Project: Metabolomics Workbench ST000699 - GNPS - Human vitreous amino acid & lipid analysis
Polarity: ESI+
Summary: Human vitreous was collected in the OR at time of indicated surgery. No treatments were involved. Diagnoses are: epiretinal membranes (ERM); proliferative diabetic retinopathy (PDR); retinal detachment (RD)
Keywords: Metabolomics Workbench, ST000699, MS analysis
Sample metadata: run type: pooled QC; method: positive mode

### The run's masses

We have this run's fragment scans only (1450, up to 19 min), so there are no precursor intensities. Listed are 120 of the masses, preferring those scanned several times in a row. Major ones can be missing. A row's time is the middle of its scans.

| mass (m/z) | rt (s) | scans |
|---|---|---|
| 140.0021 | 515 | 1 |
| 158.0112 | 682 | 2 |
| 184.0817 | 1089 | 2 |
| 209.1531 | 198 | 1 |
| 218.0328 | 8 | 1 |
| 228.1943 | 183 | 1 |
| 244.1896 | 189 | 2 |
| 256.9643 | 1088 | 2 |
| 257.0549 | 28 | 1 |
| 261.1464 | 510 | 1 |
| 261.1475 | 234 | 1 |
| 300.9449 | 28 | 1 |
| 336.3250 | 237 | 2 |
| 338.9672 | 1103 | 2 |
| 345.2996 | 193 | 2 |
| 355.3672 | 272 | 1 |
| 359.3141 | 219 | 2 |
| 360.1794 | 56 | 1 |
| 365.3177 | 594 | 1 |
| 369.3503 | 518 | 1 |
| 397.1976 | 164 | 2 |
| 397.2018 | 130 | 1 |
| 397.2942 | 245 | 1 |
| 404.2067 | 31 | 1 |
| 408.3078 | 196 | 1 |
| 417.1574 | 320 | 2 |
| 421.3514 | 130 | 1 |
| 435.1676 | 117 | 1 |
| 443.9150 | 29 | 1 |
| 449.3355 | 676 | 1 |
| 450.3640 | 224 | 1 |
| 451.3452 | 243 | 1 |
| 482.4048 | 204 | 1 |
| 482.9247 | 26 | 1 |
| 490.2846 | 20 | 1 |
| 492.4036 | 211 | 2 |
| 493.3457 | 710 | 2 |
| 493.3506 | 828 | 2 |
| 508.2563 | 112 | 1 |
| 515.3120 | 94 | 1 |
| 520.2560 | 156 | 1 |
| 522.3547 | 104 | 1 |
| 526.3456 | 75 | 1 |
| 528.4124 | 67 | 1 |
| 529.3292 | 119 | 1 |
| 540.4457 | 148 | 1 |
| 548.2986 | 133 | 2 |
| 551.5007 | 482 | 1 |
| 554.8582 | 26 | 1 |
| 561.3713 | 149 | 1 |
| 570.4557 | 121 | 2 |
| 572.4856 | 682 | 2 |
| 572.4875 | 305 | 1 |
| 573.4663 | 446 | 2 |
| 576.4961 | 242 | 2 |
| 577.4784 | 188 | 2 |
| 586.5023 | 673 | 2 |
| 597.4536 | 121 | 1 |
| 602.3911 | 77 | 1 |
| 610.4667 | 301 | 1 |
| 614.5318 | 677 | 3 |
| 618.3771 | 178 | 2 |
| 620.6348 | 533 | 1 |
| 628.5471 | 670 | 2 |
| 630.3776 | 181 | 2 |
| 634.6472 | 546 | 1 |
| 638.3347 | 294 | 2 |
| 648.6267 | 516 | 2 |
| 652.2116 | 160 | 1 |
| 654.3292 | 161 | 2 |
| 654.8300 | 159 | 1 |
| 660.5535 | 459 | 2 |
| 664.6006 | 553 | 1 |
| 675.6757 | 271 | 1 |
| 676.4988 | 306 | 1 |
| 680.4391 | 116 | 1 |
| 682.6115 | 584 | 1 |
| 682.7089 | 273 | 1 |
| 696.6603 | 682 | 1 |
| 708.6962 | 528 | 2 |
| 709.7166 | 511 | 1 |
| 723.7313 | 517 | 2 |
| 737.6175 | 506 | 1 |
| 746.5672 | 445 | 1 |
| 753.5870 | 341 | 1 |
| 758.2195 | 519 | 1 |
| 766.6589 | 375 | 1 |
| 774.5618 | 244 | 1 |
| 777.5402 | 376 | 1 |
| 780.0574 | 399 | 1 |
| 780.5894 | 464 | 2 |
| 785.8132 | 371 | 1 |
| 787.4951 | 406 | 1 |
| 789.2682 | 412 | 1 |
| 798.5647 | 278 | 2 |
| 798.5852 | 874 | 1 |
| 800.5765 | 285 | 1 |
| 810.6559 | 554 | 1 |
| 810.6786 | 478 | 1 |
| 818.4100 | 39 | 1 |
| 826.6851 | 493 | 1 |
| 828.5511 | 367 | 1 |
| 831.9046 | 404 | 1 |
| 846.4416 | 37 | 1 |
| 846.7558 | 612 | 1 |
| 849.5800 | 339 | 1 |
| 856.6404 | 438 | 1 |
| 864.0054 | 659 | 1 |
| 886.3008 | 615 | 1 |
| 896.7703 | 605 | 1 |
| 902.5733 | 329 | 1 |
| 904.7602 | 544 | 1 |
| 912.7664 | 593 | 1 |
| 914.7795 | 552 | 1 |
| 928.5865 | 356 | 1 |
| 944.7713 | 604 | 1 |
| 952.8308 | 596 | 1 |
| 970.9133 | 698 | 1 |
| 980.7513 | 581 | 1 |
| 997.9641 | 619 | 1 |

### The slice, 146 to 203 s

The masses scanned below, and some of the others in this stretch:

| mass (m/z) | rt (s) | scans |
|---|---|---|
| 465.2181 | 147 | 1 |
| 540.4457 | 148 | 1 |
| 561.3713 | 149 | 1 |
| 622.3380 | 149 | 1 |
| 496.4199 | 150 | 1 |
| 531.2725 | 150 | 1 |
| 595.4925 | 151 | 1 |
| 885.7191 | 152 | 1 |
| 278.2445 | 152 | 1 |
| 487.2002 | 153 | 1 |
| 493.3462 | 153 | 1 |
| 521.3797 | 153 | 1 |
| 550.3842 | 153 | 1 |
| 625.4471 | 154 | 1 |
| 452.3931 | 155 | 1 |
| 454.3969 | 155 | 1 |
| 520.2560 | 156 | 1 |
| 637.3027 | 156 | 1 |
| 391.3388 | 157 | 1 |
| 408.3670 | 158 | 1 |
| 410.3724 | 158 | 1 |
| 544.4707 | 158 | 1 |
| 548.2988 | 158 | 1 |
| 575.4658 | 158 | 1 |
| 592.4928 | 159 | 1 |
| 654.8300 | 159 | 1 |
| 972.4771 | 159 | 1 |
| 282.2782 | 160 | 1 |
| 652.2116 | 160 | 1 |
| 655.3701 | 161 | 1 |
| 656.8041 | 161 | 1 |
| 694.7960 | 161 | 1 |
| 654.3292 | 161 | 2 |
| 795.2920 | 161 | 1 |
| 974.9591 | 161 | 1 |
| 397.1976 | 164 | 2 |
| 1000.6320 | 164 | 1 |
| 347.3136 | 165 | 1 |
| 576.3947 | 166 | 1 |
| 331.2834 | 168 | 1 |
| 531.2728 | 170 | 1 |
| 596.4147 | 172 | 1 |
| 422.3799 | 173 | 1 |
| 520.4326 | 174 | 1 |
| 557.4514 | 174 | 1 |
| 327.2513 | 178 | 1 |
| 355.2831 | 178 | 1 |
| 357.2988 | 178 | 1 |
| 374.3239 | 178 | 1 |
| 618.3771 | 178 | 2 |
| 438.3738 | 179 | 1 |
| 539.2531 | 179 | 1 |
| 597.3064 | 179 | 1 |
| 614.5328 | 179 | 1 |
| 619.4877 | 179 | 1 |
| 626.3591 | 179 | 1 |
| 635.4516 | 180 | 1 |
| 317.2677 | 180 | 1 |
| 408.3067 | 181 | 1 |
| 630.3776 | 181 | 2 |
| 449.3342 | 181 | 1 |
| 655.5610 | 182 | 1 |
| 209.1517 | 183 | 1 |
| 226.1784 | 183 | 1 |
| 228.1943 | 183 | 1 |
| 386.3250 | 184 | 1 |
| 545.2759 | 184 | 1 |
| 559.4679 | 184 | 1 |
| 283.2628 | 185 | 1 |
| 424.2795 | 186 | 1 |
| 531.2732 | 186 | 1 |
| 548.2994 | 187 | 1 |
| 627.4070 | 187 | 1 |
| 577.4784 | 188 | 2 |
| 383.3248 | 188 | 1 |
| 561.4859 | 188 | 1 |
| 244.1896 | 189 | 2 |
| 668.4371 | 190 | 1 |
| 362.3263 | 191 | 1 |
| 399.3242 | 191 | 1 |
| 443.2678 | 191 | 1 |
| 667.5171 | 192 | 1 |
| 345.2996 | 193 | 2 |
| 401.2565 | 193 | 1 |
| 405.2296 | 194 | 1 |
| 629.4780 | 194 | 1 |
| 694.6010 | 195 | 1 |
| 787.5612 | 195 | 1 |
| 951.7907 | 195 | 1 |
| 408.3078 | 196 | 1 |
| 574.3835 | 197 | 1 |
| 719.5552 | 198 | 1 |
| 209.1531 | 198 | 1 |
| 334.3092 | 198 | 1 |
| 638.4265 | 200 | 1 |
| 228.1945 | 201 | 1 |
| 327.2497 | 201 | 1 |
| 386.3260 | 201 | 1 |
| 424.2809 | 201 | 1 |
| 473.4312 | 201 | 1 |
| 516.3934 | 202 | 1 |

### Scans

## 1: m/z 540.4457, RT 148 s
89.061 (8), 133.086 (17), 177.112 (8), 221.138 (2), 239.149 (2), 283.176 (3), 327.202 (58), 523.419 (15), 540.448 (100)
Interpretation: Likely formula C28H58O8 ([M+NH4]+, ion C28H62NO8+).
Candidates for C28H58O8 [M+NH4]+, with the chance of each:
  CCCCCCCCCCCCCCOCCOCCOCCOCCOCCOCCOCCO 0.26
  CCCCCCCCCCCCC(C)OCCOCCOCCOCCOCCOCCOCCO (in silico) 0.06
  not listed 0.68
Peak assignments:
  283.176: C12H27O7+
  327.202: C14H31O8+
  523.419: C28H59O8+ (loss of NH3)
  540.448: C28H62NO8+ precursor

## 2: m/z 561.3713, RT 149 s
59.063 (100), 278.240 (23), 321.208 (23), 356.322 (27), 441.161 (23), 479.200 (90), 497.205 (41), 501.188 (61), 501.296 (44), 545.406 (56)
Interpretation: Comes out with scan 1, and the two masses fit one molecule, C28H58O8, as [M+NH4]+ there and [M+K]+ here. The ion is then C28H58KO8+.

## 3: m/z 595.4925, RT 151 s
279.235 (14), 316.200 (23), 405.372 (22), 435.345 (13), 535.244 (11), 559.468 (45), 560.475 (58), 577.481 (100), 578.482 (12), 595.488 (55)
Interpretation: Likely formula C36H66O6 ([M+H]+, ion C36H67O6+).
Peak assignments:
  405.372: C27H49O2+
  435.345: C27H47O4+
  559.468: C36H63O4+ (loss of 2 H2O)
  577.481: C36H65O5+ (loss of H2O)
  595.488: C36H67O6+ precursor

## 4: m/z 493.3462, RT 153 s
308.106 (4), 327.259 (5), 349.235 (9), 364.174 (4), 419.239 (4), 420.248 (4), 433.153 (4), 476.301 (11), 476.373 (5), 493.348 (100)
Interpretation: Best ion formula, uncertain: C27H50NaO6+. This ion alone may not settle the call.

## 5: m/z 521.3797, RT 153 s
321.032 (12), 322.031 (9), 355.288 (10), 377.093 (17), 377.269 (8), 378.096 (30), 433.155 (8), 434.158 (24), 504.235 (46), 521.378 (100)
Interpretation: The ion is C29H54NaO6+. This ion alone may not settle the call. Some main peaks are unassigned, so the spectrum may be mixed.

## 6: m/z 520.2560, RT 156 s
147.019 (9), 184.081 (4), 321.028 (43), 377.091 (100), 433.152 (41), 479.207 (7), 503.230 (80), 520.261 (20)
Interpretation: Neutral losses: NH3 to 503.230. Ranked ion formulas (unconfirmed): C31H35N3NaO3+, score 0.09.

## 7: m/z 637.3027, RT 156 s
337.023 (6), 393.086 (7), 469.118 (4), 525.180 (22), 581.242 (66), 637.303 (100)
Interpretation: Best ion formula, uncertain: C33H51O8P2+. This ion alone may not settle the call.
Peak assignments:
  393.086: C15H23O8P2+
  469.118: C21H27O8P2+
  525.180: C25H35O8P2+
  581.242: C29H43O8P2+ (loss of C4H8)
  637.303: C33H51O8P2+ precursor

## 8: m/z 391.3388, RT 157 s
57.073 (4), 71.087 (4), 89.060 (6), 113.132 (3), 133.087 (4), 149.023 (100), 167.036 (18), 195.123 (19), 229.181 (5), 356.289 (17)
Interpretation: Best ion formula, uncertain: C22H47O5+. This ion alone may not settle the call.

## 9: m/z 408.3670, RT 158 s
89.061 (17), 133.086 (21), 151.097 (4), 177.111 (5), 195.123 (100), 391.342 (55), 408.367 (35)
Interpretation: Tentatively 2-[2-[2-(2-tetradecoxyethoxy)ethoxy]ethoxy]ethanol, CCCCCCCCCCCCCCOCCOCCOCCOCCO or a related isomer (C22H46O5, [M+NH4]+). Class: Organooxygen compounds.
Peak assignments:
  151.097: C6H15O4+
  195.123: C8H19O5+
  391.342: C22H47O5+ (loss of NH3)
  408.367: C22H50NO5+ precursor

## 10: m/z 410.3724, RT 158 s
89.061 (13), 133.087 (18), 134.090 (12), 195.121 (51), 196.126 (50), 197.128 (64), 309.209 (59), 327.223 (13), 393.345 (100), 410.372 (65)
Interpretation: Neutral losses: NH3 to 393.345. Low-mass fragments fit 89.061 C4H9O2+.

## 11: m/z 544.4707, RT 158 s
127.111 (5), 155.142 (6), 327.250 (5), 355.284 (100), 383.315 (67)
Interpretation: Ranked ion formulas (unconfirmed): C35H62NO3+, score 0.62. Top candidate: [M+H]+ of C35H61NO3. Assuming C35H62NO3+: assigned ions: 155.142 C10H19O+, 127.111 C8H15O+.

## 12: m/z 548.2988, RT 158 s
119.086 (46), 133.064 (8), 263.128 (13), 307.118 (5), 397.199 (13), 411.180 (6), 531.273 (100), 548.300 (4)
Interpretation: Likely formula C33H38O6 ([M+NH4]+, ion C33H42NO6+).
Peak assignments:
  119.086: C9H11+
  133.064: C9H9O+
  263.128: C15H19O4+
  307.118: C16H19O6+
  397.199: C24H29O5+
  411.180: C24H27O6+
  531.273: C33H39O6+ (loss of NH3)
  548.300: C33H42NO6+ precursor

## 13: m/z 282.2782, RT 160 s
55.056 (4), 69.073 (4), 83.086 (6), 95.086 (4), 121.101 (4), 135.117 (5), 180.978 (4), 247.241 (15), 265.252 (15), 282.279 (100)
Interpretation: A weak lead: FA 18:1 amide, C18H35NO, [M+H]+.
Peak assignments:
  83.086: C6H11+
  95.086: C7H11+
  121.101: C9H13+
  135.117: C10H15+
  247.241: C18H31+ (loss of H2O + NH3)
  265.252: C18H33O+ (loss of NH3)
  282.279: C18H36NO+ precursor

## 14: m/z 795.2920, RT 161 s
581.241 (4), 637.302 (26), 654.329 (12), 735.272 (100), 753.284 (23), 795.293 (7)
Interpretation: Neutral losses: C2H2O to 753.284, C2H4O2 to 735.272.

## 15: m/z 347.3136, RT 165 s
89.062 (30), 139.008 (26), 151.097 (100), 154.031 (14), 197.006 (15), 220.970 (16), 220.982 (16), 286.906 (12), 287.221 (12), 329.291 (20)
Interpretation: Best ion formula, uncertain: C20H43O4+. A better scan would help confirm this.

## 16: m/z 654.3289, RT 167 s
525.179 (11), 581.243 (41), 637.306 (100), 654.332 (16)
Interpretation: Best ion formula, uncertain: C33H54NO8P2+.
Candidates for C33H50O8P2 [M+NH4]+, with the chance of each:
  CC(C)(C)c1ccc(OP2(=O)OCC3(CO2)COP(=O)(Oc2ccc(C(C)(C)C)cc2C(C)(C)C)OC3)c(C(C)(C)C)c1 0.38
  not listed 0.62
Peak assignments:
  525.179: C25H35O8P2+
  581.243: C29H43O8P2+ (loss of C4H11N)
  637.306: C33H51O8P2+ (loss of NH3)
  654.332: C33H54NO8P2+ precursor

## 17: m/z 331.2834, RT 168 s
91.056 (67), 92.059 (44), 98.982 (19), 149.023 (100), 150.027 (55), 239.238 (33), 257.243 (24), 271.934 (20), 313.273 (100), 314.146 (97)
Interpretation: The ion is C19H39O4+.

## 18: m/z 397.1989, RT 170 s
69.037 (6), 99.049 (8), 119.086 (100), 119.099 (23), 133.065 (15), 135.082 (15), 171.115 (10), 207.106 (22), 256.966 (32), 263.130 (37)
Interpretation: Best ion formula, uncertain: C24H29O5+. The call may need more than this one scan.

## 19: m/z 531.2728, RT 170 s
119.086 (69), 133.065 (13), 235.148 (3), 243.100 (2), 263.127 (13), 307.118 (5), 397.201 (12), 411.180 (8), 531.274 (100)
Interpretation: Best ion formula, uncertain: C33H39O6+. This ion alone may not settle the call.
Peak assignments:
  119.086: C9H11+
  133.065: C9H9O+
  235.148: C18H19+
  263.127: C15H19O4+
  307.118: C16H19O6+
  397.201: C24H29O5+
  411.180: C24H27O6+
  531.274: C33H39O6+ precursor

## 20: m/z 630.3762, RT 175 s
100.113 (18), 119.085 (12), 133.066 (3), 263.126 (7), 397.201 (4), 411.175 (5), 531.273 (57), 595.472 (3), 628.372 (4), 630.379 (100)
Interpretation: Low-mass fragments fit 119.085 C9H11+, 100.113 C6H14N+.

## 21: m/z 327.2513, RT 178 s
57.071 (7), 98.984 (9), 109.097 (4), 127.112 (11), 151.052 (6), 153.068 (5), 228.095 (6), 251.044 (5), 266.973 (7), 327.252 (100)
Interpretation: Best ion formula, uncertain: C19H35O4+. A better scan would help confirm this.

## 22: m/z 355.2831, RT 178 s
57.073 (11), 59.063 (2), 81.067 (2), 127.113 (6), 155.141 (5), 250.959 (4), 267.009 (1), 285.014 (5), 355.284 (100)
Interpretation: Best ion formula, uncertain: C21H39O4+. A better scan would help confirm this.

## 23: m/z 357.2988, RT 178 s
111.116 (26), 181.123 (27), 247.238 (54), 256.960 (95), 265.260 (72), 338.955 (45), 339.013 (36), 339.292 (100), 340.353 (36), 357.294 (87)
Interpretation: Low-mass fragments fit 111.116 C8H15+.

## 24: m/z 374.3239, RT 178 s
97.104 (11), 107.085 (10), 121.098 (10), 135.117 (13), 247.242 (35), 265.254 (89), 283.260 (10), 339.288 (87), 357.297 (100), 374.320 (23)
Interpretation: [M+NH4]+ of MG 18:1, C21H40O4.
Peak assignments:
  107.085: C8H11+
  135.117: C10H15+
  247.242: C18H31+
  265.254: C18H33O+
  339.288: C21H39O3+ (loss of H2O + NH3)
  357.297: C21H41O4+ (loss of NH3)

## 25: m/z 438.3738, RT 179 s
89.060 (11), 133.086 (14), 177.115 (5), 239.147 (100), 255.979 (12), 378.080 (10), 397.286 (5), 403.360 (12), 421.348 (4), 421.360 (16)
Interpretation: Likely formula C23H48O6 ([M+NH4]+, ion C23H52NO6+). A better scan would help confirm this.
Candidates for C23H48O6 [M+NH4]+, with the chance of each:
  2-[2-[2-[2-(2-tridecoxyethoxy)ethoxy]ethoxy]ethoxy]ethanol, CCCCCCCCCCCCCOCCOCCOCCOCCOCCO 0.15
  CCCCCCCCCCCC(C)OCCOCCOCCOCCOCCO (in silico) 0.06
  not listed 0.79
Peak assignments:
  239.147: C10H23O6+

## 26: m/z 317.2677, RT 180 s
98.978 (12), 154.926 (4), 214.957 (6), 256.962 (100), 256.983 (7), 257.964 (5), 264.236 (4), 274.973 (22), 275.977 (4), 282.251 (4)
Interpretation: Likely formula C18H36O4 ([M+H]+, ion C18H37O4+). Some main peaks are unassigned, so the spectrum may be mixed.

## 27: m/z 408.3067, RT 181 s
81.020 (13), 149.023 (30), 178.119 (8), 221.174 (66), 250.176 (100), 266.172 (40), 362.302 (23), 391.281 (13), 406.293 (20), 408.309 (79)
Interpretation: Best ion formula, uncertain: C24H42NO4+. A better scan would help confirm this.

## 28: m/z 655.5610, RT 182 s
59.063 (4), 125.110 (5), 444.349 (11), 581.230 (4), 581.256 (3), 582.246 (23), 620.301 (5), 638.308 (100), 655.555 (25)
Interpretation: The ion is C38H75N2O6+. This ion alone may not settle the call. Some main peaks are unassigned, so the spectrum may be mixed.

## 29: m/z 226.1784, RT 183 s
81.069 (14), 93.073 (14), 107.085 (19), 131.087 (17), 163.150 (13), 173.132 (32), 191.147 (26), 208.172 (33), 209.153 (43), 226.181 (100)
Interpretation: Best ion formula, uncertain: C13H24NO2+.

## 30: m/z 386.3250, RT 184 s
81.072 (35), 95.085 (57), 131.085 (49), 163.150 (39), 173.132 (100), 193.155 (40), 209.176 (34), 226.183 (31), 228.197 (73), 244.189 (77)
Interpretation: Best ion formula, uncertain: C22H44NO4+. A better scan would help confirm this.
Peak assignments:
  95.085: C7H11+
  131.085: C10H11+
  173.132: C13H17+
  228.197: C13H26NO2+
  244.189: C13H26NO3+

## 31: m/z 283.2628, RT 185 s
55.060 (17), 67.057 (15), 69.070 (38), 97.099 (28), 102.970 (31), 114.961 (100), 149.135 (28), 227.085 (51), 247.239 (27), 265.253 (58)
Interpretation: Neutral losses: H2O to 265.253. Low-mass fragments fit 69.070 C5H9+.

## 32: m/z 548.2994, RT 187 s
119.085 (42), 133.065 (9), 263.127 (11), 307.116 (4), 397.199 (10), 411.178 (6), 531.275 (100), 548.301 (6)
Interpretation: Likely formula C33H38O6 ([M+NH4]+, ion C33H42NO6+).
Peak assignments:
  119.085: C9H11+
  133.065: C9H9O+
  263.127: C15H19O4+
  307.116: C16H19O6+
  397.199: C24H29O5+
  411.178: C24H27O6+
  531.275: C33H39O6+ (loss of NH3)
  548.301: C33H42NO6+ precursor

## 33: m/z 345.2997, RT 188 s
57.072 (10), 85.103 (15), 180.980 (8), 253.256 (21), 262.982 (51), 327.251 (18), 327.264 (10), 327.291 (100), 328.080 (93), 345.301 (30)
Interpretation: Best ion formula, uncertain: C20H41O4+. A better scan would help confirm this. Some main peaks are unassigned, so the spectrum may be mixed.

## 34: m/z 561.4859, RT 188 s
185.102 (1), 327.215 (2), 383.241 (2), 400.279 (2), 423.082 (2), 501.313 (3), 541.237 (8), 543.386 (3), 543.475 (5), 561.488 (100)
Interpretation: Best ion formula, uncertain: C31H65N2O6+. This ion alone may not settle the call.

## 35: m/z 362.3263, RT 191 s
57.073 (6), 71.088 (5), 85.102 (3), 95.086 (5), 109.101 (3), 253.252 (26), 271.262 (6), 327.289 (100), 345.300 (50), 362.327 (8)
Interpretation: Probably MG 17:0, C20H40O4, as [M+NH4]+.
Peak assignments:
  95.086: C7H11+
  253.252: C17H33O+
  271.262: C17H35O2+ (loss of C3H9NO2)
  327.289: C20H39O3+ (loss of H2O + NH3)
  345.300: C20H41O4+ (loss of NH3)
  362.327: C20H44NO4+ precursor

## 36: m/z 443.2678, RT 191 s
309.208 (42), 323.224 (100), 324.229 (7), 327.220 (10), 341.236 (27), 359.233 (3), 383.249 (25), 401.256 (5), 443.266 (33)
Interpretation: Neutral losses: C2H4O2 to 383.249. Ranked ion formulas (unconfirmed): C21H39N4O4S+, score 0.11.

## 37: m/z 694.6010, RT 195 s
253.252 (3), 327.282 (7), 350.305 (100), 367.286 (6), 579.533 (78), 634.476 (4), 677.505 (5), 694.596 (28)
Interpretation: Ranked ion formulas (unconfirmed): C42H80NO6+, score 0.11.

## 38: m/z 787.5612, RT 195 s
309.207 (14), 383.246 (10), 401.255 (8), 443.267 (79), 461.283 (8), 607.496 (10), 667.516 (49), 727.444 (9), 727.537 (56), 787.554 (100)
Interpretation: Neutral losses: C2H4O2 to 727.537, C6H12O6 to 607.496.

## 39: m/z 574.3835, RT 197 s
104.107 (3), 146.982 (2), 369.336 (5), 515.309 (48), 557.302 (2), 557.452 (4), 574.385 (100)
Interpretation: Likely formula C28H58NO7P ([M+Na]+, ion C28H58NNaO7P+). Class: Glycerophospholipids.
Peak assignments:
  104.107: C5H14NO+
  146.982: C2H5NaO4P+
  369.336: C23H45O3+
  515.309: C25H49NaO7P+ (loss of C3H9N)
  574.385: C28H58NNaO7P+ precursor

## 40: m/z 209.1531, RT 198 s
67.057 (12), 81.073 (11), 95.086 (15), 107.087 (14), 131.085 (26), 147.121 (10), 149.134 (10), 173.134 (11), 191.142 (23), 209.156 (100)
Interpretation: Neutral losses: H2O to 191.142. Ranked ion formulas (unconfirmed): C13H21O2+, score 0.87. Assuming C13H21O2+: peaks explained: 191.142 C13H19O+, 149.134 C11H17+, 131.085 C10H11+, 107.087 C8H11+, 95.086 C7H11+.

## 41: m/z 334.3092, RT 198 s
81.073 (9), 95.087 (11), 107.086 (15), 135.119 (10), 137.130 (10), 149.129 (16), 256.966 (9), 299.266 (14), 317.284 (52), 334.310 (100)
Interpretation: The ion is C22H40NO+.

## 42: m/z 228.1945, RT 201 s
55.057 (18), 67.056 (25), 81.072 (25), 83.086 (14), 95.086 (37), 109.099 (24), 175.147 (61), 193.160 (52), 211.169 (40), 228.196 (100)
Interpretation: Tentatively 13-aminotridec-8-enoic acid, NCCCCC=CCCCCCCC(=O)O or a related isomer (C13H25NO2, [M+H]+). Class: Fatty Acyls. A better scan would help confirm this.
Peak assignments:
  83.086: C6H11+
  95.086: C7H11+
  175.147: C13H19+ (loss of 2 H2O + NH3)
  211.169: C13H23O2+ (loss of NH3)
  228.196: C13H26NO2+ precursor

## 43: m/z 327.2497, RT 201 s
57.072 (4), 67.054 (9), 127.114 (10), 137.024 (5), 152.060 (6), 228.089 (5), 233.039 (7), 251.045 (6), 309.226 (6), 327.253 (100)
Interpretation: Low-mass fragments fit 67.054 C5H7+.

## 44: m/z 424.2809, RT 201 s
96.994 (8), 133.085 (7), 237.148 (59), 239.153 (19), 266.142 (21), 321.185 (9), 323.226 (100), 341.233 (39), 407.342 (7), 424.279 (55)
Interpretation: Best ion formula, uncertain: C22H43KNO4+. This ion alone may not settle the call.

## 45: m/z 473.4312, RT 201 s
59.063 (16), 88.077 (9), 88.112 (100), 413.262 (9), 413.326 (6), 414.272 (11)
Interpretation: Low-mass fragments fit 88.112 C5H14N+, 88.077 C4H10NO+. Ranked ion formulas (unconfirmed): C27H57N2O4+, score 0.29.

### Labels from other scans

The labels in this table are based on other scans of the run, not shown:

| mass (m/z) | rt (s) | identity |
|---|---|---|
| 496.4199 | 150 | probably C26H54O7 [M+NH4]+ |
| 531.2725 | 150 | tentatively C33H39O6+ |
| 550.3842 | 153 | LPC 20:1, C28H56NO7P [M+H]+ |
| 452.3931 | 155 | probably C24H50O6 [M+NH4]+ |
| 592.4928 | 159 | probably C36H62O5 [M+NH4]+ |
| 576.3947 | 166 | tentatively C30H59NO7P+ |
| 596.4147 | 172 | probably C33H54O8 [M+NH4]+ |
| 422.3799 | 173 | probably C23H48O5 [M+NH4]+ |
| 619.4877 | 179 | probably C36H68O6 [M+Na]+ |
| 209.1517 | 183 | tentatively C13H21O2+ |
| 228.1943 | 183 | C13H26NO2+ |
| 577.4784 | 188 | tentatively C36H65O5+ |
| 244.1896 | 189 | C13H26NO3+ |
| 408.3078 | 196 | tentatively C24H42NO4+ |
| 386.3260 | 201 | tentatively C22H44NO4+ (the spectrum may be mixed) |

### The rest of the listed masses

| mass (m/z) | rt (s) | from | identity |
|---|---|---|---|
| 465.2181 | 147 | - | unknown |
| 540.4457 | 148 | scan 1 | probably C28H58O8 [M+NH4]+ |
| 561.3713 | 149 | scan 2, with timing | probably [M+K]+ of the molecule that gives 540.4457 (C28H58O8) |
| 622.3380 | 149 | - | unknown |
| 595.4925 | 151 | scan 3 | probably C36H66O6 [M+H]+ |
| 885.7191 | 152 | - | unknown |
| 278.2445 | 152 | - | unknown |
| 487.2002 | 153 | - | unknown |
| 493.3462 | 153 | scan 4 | tentatively C27H50NaO6+ |
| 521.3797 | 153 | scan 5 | probably C29H54NaO6+ (the spectrum may be mixed) |
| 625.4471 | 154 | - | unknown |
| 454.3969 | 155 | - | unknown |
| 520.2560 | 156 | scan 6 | unknown |
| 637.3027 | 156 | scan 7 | tentatively C33H51O8P2+ |
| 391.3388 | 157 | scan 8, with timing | probably [M+H]+ of the molecule that gives 408.3670 (C22H46O5), usually a lab contaminant |
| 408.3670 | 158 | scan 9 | tentatively 2-[2-[2-(2-tetradecoxyethoxy)ethoxy]ethoxy]ethanol or an isomer, C22H46O5 [M+NH4]+, usually a lab contaminant |
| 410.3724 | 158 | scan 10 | unknown |
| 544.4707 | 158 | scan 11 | unknown |
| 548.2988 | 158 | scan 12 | probably C33H38O6 [M+NH4]+ |
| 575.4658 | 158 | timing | probably [M+H]+ of the molecule that gives 592.4928 (C36H62O5) |
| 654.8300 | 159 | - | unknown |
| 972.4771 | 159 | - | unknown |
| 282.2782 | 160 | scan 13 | tentatively FA 18:1 amide, C18H35NO [M+H]+, usually a lab contaminant |
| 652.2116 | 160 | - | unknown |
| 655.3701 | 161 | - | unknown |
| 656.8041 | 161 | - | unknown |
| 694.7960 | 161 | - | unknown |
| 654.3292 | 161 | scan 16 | tentatively C33H54NO8P2+ |
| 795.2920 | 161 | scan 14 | unknown |
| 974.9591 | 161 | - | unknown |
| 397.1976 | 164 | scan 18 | tentatively C24H29O5+ |
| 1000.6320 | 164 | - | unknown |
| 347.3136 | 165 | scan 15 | tentatively C20H43O4+ |
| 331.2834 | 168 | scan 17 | probably C19H39O4+ |
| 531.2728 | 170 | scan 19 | tentatively C33H39O6+ |
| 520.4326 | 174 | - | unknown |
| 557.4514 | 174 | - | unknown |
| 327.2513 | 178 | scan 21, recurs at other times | tentatively C19H35O4+ (perhaps background, or a peak's tail) |
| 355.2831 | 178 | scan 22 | tentatively C21H39O4+ |
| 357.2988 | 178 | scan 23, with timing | probably [M+H]+ of the molecule that gives 374.3239 (MG 18:1) |
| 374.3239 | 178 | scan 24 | MG 18:1, C21H40O4 [M+NH4]+ |
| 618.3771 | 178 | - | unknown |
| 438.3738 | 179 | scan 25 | probably C23H48O6 [M+NH4]+ |
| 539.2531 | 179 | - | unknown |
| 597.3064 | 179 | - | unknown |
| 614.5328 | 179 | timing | probably [M+NH4]+ of the molecule that gives 619.4877 (C36H68O6) |
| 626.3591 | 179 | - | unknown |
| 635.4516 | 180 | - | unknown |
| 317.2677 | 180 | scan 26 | probably C18H36O4 [M+H]+ (the spectrum may be mixed) |
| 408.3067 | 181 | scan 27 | tentatively C24H42NO4+ |
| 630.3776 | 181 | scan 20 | unknown |
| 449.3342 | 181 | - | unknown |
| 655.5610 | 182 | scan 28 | probably C38H75N2O6+ (the spectrum may be mixed) |
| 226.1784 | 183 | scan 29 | tentatively C13H24NO2+ |
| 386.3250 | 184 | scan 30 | tentatively C22H44NO4+ |
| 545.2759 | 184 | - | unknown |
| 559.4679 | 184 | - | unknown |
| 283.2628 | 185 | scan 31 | unknown |
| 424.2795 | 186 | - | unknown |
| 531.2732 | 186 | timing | probably [M+H]+ of the molecule that gives 548.2994 (C33H38O6) |
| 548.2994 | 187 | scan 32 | probably C33H38O6 [M+NH4]+ |
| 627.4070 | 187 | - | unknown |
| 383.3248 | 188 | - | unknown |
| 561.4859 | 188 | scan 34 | tentatively C31H65N2O6+ |
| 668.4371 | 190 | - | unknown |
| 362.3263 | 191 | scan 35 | likely MG 17:0, C20H40O4 [M+NH4]+ |
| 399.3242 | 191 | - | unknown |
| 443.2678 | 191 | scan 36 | unknown |
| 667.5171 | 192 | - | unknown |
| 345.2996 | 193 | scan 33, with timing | probably [M+H]+ of the molecule that gives 362.3263 (likely MG 17:0) |
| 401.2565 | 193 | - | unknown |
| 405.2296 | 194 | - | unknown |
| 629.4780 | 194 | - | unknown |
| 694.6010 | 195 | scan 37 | unknown |
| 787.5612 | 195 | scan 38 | unknown |
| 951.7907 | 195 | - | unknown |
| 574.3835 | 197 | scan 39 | probably C28H58NO7P [M+Na]+ |
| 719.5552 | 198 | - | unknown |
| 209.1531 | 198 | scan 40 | unknown |
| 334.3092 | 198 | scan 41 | probably C22H40NO+ |
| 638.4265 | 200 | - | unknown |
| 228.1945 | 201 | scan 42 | tentatively 13-aminotridec-8-enoic acid or an isomer, C13H25NO2 [M+H]+ |
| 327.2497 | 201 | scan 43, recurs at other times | unknown (perhaps background, or a peak's tail) |
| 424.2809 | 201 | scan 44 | tentatively C22H43KNO4+ |
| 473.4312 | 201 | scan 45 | unknown |
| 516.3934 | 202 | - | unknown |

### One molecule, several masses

- At 148 s, 2 masses probably come from one molecule, C28H58O8: 540.4457 [M+NH4]+ and 561.3713 [M+K]+.
- At 158 s, 2 masses probably come from one molecule, tentatively 2-[2-[2-(2-tetradecoxyethoxy)ethoxy]ethoxy]ethanol or an isomer (C22H46O5), usually a lab contaminant: 408.3670 [M+NH4]+ and 391.3388 [M+H]+.
- At 159 s, 2 masses probably come from one molecule, C36H62O5: 592.4928 [M+NH4]+ and 575.4658 [M+H]+.
- At 178 s, 2 masses probably come from one molecule, MG 18:1 (C21H40O4): 374.3239 [M+NH4]+ and 357.2988 [M+H]+.
- At 179 s, 2 masses probably come from one molecule, C36H68O6: 619.4877 [M+Na]+ and 614.5328 [M+NH4]+.
- At 187 s, 2 masses probably come from one molecule, C33H38O6: 548.2994 [M+NH4]+ and 531.2732 [M+H]+.
- At 191 s, 2 masses probably come from one molecule, likely MG 17:0 (C20H40O4): 362.3263 [M+NH4]+ and 345.2996 [M+H]+.